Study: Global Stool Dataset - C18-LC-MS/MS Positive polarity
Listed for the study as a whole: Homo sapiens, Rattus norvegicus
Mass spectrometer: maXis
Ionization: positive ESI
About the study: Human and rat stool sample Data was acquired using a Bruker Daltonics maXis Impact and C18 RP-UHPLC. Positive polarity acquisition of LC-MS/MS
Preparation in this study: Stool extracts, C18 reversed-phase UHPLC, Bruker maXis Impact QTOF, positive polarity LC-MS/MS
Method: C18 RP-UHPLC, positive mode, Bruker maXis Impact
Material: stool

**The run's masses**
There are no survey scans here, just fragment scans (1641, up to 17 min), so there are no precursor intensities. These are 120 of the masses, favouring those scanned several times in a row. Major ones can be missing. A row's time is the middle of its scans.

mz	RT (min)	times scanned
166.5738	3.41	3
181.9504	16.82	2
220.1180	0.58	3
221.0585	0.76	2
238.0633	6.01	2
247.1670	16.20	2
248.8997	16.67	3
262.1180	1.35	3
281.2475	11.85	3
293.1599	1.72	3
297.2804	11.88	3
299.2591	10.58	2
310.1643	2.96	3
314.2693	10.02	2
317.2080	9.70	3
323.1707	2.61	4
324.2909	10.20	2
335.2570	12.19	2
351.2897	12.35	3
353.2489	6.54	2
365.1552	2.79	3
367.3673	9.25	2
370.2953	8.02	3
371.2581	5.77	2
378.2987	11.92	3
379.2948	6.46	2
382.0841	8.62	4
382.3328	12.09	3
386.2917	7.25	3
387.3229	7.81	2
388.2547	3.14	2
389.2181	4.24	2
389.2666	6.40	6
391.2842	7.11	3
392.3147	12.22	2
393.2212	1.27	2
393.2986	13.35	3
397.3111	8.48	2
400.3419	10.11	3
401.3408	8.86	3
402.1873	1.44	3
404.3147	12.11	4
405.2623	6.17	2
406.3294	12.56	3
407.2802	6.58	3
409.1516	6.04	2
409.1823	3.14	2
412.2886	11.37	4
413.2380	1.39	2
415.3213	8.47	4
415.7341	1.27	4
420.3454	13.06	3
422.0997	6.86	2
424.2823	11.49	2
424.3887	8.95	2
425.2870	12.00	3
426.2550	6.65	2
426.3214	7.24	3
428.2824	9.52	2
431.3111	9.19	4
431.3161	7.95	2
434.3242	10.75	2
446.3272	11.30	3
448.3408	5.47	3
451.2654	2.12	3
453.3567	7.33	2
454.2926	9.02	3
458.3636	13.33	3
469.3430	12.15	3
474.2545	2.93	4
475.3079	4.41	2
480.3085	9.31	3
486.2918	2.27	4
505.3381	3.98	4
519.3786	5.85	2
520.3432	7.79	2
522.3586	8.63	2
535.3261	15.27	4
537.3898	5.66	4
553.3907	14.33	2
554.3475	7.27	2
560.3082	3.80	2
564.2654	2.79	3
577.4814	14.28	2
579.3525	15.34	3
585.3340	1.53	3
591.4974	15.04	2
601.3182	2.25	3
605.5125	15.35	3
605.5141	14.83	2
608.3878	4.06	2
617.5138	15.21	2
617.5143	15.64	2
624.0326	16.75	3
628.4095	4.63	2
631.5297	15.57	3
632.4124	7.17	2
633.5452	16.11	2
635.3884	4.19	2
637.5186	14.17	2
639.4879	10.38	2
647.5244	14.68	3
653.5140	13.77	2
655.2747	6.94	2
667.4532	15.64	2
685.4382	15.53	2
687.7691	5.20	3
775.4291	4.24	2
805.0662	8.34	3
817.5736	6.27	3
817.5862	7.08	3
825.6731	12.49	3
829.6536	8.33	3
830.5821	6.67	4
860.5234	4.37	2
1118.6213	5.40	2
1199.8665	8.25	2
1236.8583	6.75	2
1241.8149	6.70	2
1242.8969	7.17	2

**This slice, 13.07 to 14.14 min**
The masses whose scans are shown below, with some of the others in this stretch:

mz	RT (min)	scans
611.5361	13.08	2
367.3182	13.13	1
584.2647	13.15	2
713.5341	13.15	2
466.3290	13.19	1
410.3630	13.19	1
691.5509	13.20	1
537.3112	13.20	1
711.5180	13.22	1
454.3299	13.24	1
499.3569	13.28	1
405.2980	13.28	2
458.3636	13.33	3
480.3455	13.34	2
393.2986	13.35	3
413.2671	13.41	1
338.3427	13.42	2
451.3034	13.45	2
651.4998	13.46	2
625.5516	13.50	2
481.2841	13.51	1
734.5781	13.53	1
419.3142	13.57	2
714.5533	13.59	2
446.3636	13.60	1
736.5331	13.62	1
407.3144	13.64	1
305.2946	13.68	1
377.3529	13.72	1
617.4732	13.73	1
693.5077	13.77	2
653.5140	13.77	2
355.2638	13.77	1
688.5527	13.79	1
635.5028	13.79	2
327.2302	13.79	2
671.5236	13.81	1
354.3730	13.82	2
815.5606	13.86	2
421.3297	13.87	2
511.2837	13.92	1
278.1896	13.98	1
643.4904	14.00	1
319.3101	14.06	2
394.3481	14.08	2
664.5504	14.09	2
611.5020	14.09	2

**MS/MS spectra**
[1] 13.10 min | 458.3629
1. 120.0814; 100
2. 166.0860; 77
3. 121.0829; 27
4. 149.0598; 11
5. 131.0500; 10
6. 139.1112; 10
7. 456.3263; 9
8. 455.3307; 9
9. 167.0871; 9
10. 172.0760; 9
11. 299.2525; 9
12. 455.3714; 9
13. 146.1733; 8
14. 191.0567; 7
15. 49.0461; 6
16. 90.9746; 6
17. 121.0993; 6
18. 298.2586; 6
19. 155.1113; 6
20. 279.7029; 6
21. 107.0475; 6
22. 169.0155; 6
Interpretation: Probably FA 20:1 amide of phenylalanine, C29H47NO3, as [M+H]+. Estimated probability 0.70.
Fragment ions:
120.0814 = C8H10N+
131.0500 = C9H7O+
139.1112 = C9H15O+
149.0598 = C9H9O2+
166.0860 = C9H12NO2+
172.0760 = C11H10NO+

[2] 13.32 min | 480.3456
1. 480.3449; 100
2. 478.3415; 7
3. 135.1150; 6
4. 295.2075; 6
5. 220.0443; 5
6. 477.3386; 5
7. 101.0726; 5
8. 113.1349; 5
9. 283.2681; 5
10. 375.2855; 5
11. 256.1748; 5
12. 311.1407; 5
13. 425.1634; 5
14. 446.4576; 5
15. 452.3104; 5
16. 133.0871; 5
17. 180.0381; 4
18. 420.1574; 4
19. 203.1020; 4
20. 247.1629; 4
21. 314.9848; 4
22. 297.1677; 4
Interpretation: This mass peaks at the same time as that of scan 1, and the two masses fit one molecule, C29H47NO3, as [M+H]+ there and [M+Na]+ here. So this ion is probably C29H47NNaO3+.

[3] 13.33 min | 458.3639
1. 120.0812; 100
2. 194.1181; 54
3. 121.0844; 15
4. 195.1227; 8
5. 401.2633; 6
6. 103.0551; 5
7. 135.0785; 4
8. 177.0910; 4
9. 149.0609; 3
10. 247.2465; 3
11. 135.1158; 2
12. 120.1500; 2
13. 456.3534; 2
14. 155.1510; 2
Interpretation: Ion C29H48NO3+, likely [M+H]+ of C29H47NO3; structure open. Estimated probability 0.93. Class: Carboxylic acids and derivatives.
Fragment ions:
103.0551 = C8H7+
120.0812 = C8H10N+
194.1181 = C11H16NO2+

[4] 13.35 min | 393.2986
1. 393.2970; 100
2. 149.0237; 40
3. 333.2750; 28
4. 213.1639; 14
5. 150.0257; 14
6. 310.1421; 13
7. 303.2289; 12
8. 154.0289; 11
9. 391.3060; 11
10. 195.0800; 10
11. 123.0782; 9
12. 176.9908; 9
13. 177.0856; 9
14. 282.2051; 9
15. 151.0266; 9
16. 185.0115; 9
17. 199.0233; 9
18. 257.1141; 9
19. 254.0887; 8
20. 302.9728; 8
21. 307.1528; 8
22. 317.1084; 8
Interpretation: Tentative composition C22H42NaO4+. A better scan would help confirm this.

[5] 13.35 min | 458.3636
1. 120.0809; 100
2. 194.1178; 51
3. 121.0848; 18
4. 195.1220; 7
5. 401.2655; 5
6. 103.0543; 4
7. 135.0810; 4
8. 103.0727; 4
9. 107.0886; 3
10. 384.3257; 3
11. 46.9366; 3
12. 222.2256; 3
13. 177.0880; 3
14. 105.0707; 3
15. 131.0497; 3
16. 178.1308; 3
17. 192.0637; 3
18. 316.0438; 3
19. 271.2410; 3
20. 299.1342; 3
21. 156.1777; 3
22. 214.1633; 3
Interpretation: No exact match. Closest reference: FA 19:1 amide of phenylalanine ([M+H]+ 444.3472), shifted by +14.0157 (+CH2). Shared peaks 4, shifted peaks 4. Likely C29H47NO3, observed as [M+H]+. The scaffold is a hypothesis.
Fragment ions:
103.0543 = C8H7+
105.0707 = C8H9+
120.0809 = C8H10N+
131.0497 = C9H7O+
135.0810 = C9H11O+
194.1178 = C11H16NO2+
384.3257 = C26H42NO+ (loss of C3H6O2)

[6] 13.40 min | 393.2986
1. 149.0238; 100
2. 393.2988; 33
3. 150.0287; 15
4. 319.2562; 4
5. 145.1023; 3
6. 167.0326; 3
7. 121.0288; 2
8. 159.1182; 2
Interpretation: Ion C22H42NaO4+, likely [M+Na]+ of C22H42O4; structure open.

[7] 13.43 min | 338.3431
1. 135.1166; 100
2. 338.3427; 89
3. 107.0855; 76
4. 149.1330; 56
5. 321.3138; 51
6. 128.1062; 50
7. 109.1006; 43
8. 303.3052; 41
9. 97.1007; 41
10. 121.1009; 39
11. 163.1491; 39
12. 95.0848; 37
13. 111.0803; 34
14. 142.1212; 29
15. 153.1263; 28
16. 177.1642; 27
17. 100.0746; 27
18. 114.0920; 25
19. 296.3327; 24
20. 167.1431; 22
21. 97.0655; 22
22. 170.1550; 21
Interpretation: C22H43NO, [M+H]+: FA 22:1 amide or an isomer (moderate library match). (fatty acid amide).
Fragment ions:
95.0848 = C7H11+
97.1007 = C7H13+
100.0746 = C5H10NO+
107.0855 = C8H11+
109.1006 = C8H13+
114.0920 = C6H12NO+
121.1009 = C9H13+
128.1062 = C7H14NO+
135.1166 = C10H15+
142.1212 = C8H16NO+ (loss of C14H28)
149.1330 = C11H17+
153.1263 = C10H17O+ (loss of C12H27N)
163.1491 = C12H19+
167.1431 = C11H19O+ (loss of C11H25N)
170.1550 = C10H20NO+ (loss of C12H24)
177.1642 = C13H21+
296.3327 = C20H42N+ (loss of C2H2O)
303.3052 = C22H39+ (loss of H2O + NH3)
321.3138 = C22H41O+ (loss of NH3)
338.3427 = C22H44NO+ (precursor)

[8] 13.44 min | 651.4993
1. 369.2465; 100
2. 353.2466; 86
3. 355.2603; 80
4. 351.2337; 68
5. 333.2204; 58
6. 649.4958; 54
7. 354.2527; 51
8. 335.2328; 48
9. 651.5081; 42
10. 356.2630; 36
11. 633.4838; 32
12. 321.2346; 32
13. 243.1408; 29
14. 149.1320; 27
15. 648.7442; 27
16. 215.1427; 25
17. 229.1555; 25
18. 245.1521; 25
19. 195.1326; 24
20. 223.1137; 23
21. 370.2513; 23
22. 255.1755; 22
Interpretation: Tentative composition C42H67O5+.

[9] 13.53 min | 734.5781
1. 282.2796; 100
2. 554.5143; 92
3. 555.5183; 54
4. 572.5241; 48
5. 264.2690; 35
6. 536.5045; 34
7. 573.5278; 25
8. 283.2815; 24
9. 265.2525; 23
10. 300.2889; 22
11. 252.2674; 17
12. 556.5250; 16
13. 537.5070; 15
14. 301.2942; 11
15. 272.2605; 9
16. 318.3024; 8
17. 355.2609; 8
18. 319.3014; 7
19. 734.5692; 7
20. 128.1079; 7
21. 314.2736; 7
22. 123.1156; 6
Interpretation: Ion C40H80NO10+, likely [M+H]+ of C40H79NO10; structure open. Estimated probability 0.94. Class: Sphingolipids.
Fragment ions:
123.1156 = C9H15+
128.1079 = C7H14NO+
252.2674 = C17H34N+
264.2690 = C18H34N+
265.2525 = C18H33O+
272.2605 = C16H34NO2+
282.2796 = C18H36NO+
300.2889 = C18H38NO2+
318.3024 = C18H40NO3+
319.3014 = C22H39O+
355.2609 = C24H35O2+
536.5045 = C34H66NO3+ (loss of C6H14O7)
554.5143 = C34H68NO4+ (loss of C6H12O6)
556.5250 = C34H70NO4+ (loss of C6H10O6)
572.5241 = C34H70NO5+ (loss of C6H10O5)
573.5278 = C38H69O3+
734.5692 = C40H80NO10+ (precursor)

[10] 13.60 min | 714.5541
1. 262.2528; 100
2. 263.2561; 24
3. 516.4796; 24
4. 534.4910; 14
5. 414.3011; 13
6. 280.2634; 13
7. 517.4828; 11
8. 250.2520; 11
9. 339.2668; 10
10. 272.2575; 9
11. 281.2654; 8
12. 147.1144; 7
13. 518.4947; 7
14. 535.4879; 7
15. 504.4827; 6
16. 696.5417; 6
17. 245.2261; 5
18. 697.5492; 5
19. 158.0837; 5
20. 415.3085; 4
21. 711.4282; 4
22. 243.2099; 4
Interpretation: A weak lead: HexCer 34:2;O3, C40H75NO9, [M+H]+. Estimated probability 0.51.
Fragment ions:
243.2099 = C18H27+
245.2261 = C18H29+
250.2520 = C17H32N+
262.2528 = C18H32N+
272.2575 = C16H34NO2+
280.2634 = C18H34NO+
339.2668 = C24H35O+
415.3085 = C23H43O6+
516.4796 = C34H62NO2+ (loss of C6H14O7)
518.4947 = C34H64NO2+ (loss of C6H12O7)
534.4910 = C34H64NO3+ (loss of C6H12O6)
535.4879 = C38H63O+
696.5417 = C40H74NO8+ (loss of H2O)

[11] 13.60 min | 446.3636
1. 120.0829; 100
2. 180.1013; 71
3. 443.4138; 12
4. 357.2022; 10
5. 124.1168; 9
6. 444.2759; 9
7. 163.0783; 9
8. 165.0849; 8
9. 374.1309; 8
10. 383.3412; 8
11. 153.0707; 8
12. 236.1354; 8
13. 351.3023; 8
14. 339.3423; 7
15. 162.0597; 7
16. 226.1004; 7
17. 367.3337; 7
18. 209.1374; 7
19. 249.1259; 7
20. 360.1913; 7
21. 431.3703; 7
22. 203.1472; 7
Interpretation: Ion C28H48NO3+, likely [M+H]+ of C28H47NO3; structure open. Much of the strong signal is not assigned to this ion.

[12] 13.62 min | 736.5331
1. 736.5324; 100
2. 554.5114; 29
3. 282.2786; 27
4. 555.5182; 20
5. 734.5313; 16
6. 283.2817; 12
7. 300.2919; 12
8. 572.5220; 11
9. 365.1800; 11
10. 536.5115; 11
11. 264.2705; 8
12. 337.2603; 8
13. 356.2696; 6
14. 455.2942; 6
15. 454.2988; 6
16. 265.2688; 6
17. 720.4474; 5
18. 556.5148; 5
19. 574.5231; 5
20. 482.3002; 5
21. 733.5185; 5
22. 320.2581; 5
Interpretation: Comes out with scan 10, and the two masses fit one molecule, C40H75NO9, as [M+H]+ there and [M+Na]+ here. A weak lead: HexCer 34:2;O3, C40H75NO9, [M+Na]+. Another ion of the same compound would help confirm this. Estimated probability 0.92.
Fragment ions:
264.2705 = C18H34N+
282.2786 = C18H36NO+
300.2919 = C18H38NO2+
454.2988 = C21H44NO9+
455.2942 = C23H44NaO7+
536.5115 = C36H67NNa+
554.5114 = C34H68NO4+ (loss of C6H7NaO5)
572.5220 = C34H70NO5+ (loss of C6H5NaO4)
574.5231 = C37H68NO3+ (loss of C3H7NaO6)
736.5324 = C40H75NNaO9+ (precursor)

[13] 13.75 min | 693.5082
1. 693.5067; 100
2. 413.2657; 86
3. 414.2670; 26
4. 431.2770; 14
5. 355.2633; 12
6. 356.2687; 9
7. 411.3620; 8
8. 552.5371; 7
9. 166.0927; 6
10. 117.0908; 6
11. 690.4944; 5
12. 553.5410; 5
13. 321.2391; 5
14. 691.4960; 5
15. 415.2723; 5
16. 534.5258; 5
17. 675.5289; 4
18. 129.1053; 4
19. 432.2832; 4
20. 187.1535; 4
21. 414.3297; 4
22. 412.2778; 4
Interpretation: [M+Na]+ of C42H70O6; probably cholic acid-C18:2, CCCCCC=CCC=CCCCCCCCC(=O)OC1CCC2(C)C(C1)CC(O)C1C2CC(O)C2(C)C(C(C)CCC(=O)O)CCC12 or a near isomer. Estimated probability 0.75. Class: Steroids and steroid derivatives. Another ion of the same compound would help confirm this.
Fragment ions:
117.0908 = C6H13O2+
693.5067 = C42H70NaO6+ (precursor)

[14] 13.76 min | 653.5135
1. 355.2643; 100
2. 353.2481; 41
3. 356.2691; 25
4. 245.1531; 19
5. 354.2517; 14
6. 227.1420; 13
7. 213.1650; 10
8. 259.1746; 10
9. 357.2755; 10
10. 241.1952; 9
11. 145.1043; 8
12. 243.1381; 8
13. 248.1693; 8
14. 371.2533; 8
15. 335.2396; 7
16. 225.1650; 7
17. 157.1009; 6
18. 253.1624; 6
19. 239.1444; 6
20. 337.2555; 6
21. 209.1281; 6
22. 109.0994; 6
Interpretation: Tentative composition C42H69O5+. Estimated probability 0.56.
Fragment ions:
157.1009 = C12H13+
213.1650 = C16H21+
225.1650 = C17H21+
227.1420 = C16H19O+
239.1444 = C17H19O+
241.1952 = C18H25+
243.1381 = C16H19O2+
245.1531 = C16H21O2+
335.2396 = C24H31O+
353.2481 = C24H33O2+
355.2643 = C24H35O2+
Candidates for C42H68O5 [M+H]+, with the chance of each:
CCC=CCC=CCC=CCCCCCCCC(=O)OC1CCC2(C)C(CCC3C2CC(O)C2(C)C(C(C)CCC(=O)O)CCC32)C1 20%
not listed 80%

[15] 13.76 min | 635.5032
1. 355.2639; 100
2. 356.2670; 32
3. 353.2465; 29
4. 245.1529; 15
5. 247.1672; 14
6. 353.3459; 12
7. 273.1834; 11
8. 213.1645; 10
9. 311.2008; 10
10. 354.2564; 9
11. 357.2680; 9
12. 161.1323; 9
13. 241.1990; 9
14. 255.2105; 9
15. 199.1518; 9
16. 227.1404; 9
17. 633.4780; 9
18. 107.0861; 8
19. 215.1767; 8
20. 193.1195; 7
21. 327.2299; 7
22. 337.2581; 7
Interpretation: Low-mass fragments fit 161.1323 C12H17+, 107.0861 C8H11+.

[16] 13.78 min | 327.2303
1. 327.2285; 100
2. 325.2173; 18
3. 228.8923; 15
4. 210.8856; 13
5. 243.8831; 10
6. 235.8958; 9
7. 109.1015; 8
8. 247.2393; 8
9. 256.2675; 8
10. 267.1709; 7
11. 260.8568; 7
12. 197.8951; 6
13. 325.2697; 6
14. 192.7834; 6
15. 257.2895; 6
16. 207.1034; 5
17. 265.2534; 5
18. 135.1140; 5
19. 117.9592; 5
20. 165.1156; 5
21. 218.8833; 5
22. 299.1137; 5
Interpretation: Tentative composition C20H32NaO2+. Another ion of the same compound would help confirm this.

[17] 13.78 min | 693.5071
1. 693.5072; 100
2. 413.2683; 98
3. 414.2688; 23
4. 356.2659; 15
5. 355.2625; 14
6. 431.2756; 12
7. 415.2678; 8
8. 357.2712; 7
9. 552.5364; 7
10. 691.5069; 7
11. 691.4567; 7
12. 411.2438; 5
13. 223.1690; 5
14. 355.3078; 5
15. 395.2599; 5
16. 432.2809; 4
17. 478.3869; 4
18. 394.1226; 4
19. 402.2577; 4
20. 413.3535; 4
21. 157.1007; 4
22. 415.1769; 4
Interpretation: Composition C42H70NaO6+; not identified further. Another ion of the same compound would help confirm this. Estimated probability 0.91.
Fragment ions:
223.1690 = C14H23O2+
395.2599 = C26H35O3+
693.5072 = C42H70NaO6+ (precursor)

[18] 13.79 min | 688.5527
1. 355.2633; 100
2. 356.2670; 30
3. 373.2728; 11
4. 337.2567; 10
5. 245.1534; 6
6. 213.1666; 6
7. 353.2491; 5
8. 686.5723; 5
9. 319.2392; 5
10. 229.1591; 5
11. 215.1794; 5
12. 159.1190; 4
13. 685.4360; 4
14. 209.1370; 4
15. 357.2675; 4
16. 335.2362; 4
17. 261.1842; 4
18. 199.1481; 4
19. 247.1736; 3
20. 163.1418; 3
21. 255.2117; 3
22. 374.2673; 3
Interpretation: Comes out with scan 13, and the two masses fit one molecule, C42H70O6, as [M+Na]+ there and [M+NH4]+ here. So this ion is probably C42H74NO6+.
Fragment ions:
209.1370 = C9H21O5+
215.1794 = C16H23+
229.1591 = C16H21O+
245.1534 = C16H21O2+
319.2392 = C24H31+
337.2567 = C17H37O6+
353.2491 = C24H33O2+
355.2633 = C24H35O2+
373.2728 = C24H37O3+

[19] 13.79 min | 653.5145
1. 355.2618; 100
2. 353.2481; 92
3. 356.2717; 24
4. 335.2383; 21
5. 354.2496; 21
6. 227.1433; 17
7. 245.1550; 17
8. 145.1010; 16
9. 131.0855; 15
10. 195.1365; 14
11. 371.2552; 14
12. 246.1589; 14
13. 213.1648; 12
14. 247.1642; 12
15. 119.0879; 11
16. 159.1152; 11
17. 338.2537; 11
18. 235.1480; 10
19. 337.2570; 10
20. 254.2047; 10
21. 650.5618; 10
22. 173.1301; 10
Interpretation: Tentative composition C42H69O5+. Estimated probability 0.52.
Fragment ions:
131.0855 = C10H11+
145.1010 = C11H13+
159.1152 = C12H15+
195.1365 = C12H19O2+
213.1648 = C16H21+
227.1433 = C16H19O+
235.1480 = C18H19+
245.1550 = C16H21O2+
335.2383 = C24H31O+
353.2481 = C24H33O2+
355.2618 = C24H35O2+
371.2552 = C24H35O3+

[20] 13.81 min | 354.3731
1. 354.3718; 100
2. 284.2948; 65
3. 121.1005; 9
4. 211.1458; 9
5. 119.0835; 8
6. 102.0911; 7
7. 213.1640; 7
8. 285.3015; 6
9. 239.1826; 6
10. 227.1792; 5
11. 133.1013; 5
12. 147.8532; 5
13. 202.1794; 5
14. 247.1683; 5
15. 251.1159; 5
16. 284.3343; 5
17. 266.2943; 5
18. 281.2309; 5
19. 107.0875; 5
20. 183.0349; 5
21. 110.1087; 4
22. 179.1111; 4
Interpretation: Tentative composition C23H48NO+. Estimated probability 0.56.
Fragment ions:
102.0911 = C5H12NO+
121.1005 = C9H13+
284.2948 = C18H38NO+ (loss of C5H10)
354.3718 = C23H48NO+ (precursor)

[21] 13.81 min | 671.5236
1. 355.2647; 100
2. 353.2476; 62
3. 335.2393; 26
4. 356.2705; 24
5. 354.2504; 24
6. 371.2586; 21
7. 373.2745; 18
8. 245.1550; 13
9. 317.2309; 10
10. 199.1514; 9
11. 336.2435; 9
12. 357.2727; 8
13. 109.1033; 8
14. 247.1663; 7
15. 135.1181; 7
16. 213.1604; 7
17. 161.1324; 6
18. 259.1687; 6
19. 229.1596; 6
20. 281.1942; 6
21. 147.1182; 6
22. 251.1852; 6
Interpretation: Appears at about the same time as scan 13, and the two masses fit one molecule, C42H70O6, as [M+Na]+ there and [M+H]+ here. [M+H]+ of C42H70O6; probably cholic acid-C18:2, CCCCCC=CCC=CCCCCCCCC(=O)OC1CCC2(C)C(C1)CC(O)C1C2CC(O)C2(C)C(C(C)CCC(=O)O)CCC12 or a near isomer. Estimated probability 0.83. Class: Steroids and steroid derivatives.
Fragment ions:
161.1324 = C12H17+
229.1596 = C16H21O+
245.1550 = C16H21O2+
251.1852 = C12H27O5+
259.1687 = C17H23O2+
281.1942 = C13H29O6+
317.2309 = C17H33O5+
353.2476 = C24H33O2+
355.2647 = C24H35O2+
371.2586 = C24H35O3+
373.2745 = C24H37O3+
Candidates for C42H70O6 [M+H]+, with the chance of each:
cholic acid-C18:2, CCCCCC=CCC=CCCCCCCCC(=O)OC1CCC2(C)C(C1)CC(O)C1C2CC(O)C2(C)C(C(C)CCC(=O)O)CCC12 20%
not listed 80%

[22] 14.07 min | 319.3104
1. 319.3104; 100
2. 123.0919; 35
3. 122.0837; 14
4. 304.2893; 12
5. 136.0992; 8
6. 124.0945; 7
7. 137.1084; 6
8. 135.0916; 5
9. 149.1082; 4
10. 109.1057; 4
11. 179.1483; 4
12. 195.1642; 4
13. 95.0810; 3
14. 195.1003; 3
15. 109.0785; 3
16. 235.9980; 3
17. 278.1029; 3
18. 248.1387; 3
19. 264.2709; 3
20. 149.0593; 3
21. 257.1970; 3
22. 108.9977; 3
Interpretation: Tentative composition C21H39N2+. Estimated probability 0.80.
Fragment ions:
123.0919 = C7H11N2+ (loss of C14H28)
135.0916 = C8H11N2+ (loss of C13H28)
137.1084 = C8H13N2+ (loss of C13H26)
149.1082 = C9H13N2+ (loss of C12H26)
319.3104 = C21H39N2+ (precursor)

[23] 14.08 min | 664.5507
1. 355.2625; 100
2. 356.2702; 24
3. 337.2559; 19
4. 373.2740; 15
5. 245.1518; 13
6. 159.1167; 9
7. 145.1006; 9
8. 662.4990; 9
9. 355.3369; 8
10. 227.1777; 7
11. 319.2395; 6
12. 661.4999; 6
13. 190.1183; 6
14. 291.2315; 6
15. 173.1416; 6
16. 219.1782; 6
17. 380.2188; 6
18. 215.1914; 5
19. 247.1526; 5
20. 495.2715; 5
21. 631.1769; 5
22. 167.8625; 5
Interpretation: [M+NH4]+ of C40H70O6; probably CCCCCCCCCCCCCCCC(=O)OC1CCC2(C)C(C1)CC(O)C1C2CC(O)C2(C)C(C(C)CCC(=O)O)CCC12 or a near isomer. Estimated probability 0.70. Class: Steroids and steroid derivatives.
Fragment ions:
145.1006 = C11H13+
159.1167 = C12H15+
227.1777 = C17H23+
245.1518 = C16H21O2+
247.1526 = C12H23O5+
291.2315 = C19H31O2+
319.2395 = C24H31+
337.2559 = C17H37O6+
355.2625 = C24H35O2+
355.3369 = C26H43+

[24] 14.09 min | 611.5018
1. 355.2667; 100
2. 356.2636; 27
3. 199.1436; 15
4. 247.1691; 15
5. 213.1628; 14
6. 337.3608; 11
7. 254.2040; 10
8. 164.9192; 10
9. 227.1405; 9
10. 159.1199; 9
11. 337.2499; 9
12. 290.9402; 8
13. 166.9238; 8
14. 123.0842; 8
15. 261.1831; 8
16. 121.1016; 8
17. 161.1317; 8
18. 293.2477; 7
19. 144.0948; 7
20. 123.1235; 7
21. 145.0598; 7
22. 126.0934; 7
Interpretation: Tentative composition C40H67O4+. A better scan would help confirm this.

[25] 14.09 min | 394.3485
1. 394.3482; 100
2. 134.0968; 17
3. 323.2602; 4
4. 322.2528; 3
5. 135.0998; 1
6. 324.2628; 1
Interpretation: [M+H]+ of C28H43N, probably DODPA, CC(C)(C)CC(C)(C)c1ccc(Nc2ccc(C(C)(C)CC(C)(C)C)cc2)cc1. Estimated probability 0.71. Class: Benzene and substituted derivatives.
Fragment ions:
134.0968 = C9H12N+
322.2528 = C23H32N+ (piece *C(C)(C)c1ccc(Nc2ccc(C(C)(C)CC(C)(C)C)cc2)cc1)
394.3482 = C28H44N+ (precursor)
Candidates for C28H43N [M+H]+, with the chance of each:
DODPA, CC(C)(C)CC(C)(C)c1ccc(Nc2ccc(C(C)(C)CC(C)(C)C)cc2)cc1 71%
CCCCCC(C)(C)c1ccc(Nc2ccc(C(C)(C)CCCCC)cc2)cc1 12%
CCC(C)(C)C(C)(C)c1ccc(Nc2ccc(C(C)(C)C(C)(C)CC)cc2)cc1 4%
not listed 13%

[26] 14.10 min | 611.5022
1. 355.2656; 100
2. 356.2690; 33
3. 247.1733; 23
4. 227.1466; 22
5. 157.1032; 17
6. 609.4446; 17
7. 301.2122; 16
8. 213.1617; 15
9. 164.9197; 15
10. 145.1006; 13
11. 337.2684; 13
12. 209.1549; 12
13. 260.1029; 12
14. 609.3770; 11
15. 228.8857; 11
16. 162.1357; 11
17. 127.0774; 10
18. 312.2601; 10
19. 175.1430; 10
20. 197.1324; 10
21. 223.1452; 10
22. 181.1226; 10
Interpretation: Tentative composition C40H67O4+.

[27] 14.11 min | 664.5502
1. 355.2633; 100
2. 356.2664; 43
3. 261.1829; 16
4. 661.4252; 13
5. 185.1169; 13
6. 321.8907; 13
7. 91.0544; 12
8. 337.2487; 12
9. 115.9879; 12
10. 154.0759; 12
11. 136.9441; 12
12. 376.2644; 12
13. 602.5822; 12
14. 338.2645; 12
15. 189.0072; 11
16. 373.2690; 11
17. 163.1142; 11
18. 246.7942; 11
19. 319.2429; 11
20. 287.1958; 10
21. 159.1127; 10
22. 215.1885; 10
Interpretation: [M+NH4]+ of C40H70O6; probably CCCCCCCCCCCCCCCC(=O)OC1CCC2(C)C(C1)CC(O)C1C2CC(O)C2(C)C(C(C)CCC(=O)O)CCC12 or a near isomer.

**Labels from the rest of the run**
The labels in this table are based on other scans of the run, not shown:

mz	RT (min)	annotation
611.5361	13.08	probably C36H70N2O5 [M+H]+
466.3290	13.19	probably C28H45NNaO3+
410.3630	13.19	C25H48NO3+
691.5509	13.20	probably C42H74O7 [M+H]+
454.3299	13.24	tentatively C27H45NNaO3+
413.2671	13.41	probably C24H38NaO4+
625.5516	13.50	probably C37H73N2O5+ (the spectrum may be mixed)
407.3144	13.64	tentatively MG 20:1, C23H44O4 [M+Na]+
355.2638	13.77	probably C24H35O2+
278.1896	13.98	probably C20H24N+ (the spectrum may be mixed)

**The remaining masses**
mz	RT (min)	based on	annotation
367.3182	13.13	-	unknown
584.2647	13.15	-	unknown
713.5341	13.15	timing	probably [M+Na]+ of the molecule that gives 691.5509 (C42H74O7)
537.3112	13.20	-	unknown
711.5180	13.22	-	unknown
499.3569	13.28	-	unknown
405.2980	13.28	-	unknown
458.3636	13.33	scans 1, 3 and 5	likely FA 20:1 amide of phenylalanine, C29H47NO3 [M+H]+
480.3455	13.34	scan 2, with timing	probably [M+Na]+ of the molecule that gives 458.3636 (likely FA 20:1 amide of phenylalanine)
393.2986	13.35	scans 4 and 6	probably C22H42O4 [M+Na]+
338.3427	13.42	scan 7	tentatively FA 22:1 amide or an isomer, C22H43NO [M+H]+, usually a lab contaminant
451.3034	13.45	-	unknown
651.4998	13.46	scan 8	tentatively C42H67O5+
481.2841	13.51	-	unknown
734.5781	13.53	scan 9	probably C40H79NO10 [M+H]+
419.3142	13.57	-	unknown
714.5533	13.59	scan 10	tentatively HexCer 34:2;O3, C40H75NO9 [M+H]+
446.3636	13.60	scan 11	probably C28H47NO3 [M+H]+ (the spectrum may be mixed)
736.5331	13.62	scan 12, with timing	probably [M+Na]+ of the molecule that gives 714.5533 (tentatively HexCer 34:2;O3)
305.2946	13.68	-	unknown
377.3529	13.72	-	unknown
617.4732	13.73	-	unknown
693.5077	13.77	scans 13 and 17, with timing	probably [M+Na]+ of the molecule that gives 671.5236 (likely cholic acid-C18:2 or an isomer)
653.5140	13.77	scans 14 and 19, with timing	probably [M+H-H2O]+ of the molecule that gives 671.5236 (likely cholic acid-C18:2 or an isomer)
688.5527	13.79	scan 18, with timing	probably [M+NH4]+ of the molecule that gives 671.5236 (likely cholic acid-C18:2 or an isomer)
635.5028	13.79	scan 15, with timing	probably [M+H-2H2O]+ of the molecule that gives 671.5236 (likely cholic acid-C18:2 or an isomer)
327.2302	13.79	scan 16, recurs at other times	tentatively C20H32NaO2+ (perhaps background, or a peak's tail)
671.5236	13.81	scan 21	likely cholic acid-C18:2 or an isomer, C42H70O6 [M+H]+
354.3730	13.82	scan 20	tentatively C23H48NO+
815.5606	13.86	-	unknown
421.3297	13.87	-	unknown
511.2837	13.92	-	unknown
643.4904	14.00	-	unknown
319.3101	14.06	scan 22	tentatively C21H39N2+
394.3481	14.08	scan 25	likely DODPA, C28H43N [M+H]+, usually a lab contaminant
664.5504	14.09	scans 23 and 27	likely CCCCCCCCCCCCCCCC(=O)OC1CCC2(C)C(C1)CC(O)C1C2CC(O)C2(C)C(C(C)CCC(=O)O)CCC12 or an isomer, C40H70O6 [M+NH4]+
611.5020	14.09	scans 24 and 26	tentatively C40H67O4+

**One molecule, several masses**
- At 13.20 min, 2 masses probably come from one molecule, C42H74O7: 691.5509 [M+H]+ and 713.5341 [M+Na]+.
- At 13.33 min, 2 masses probably come from one molecule, likely FA 20:1 amide of phenylalanine (C29H47NO3): 458.3636 [M+H]+ and 480.3455 [M+Na]+.
- At 13.59 min, 2 masses probably come from one molecule, tentatively HexCer 34:2;O3 (C40H75NO9): 714.5533 [M+H]+ and 736.5331 [M+Na]+.
- At 13.81 min, 5 masses probably come from one molecule, likely cholic acid-C18:2 or an isomer (C42H70O6): 671.5236 [M+H]+, 693.5077 [M+Na]+, 688.5527 [M+NH4]+, 653.5140 [M+H-H2O]+ and 635.5028 [M+H-2H2O]+.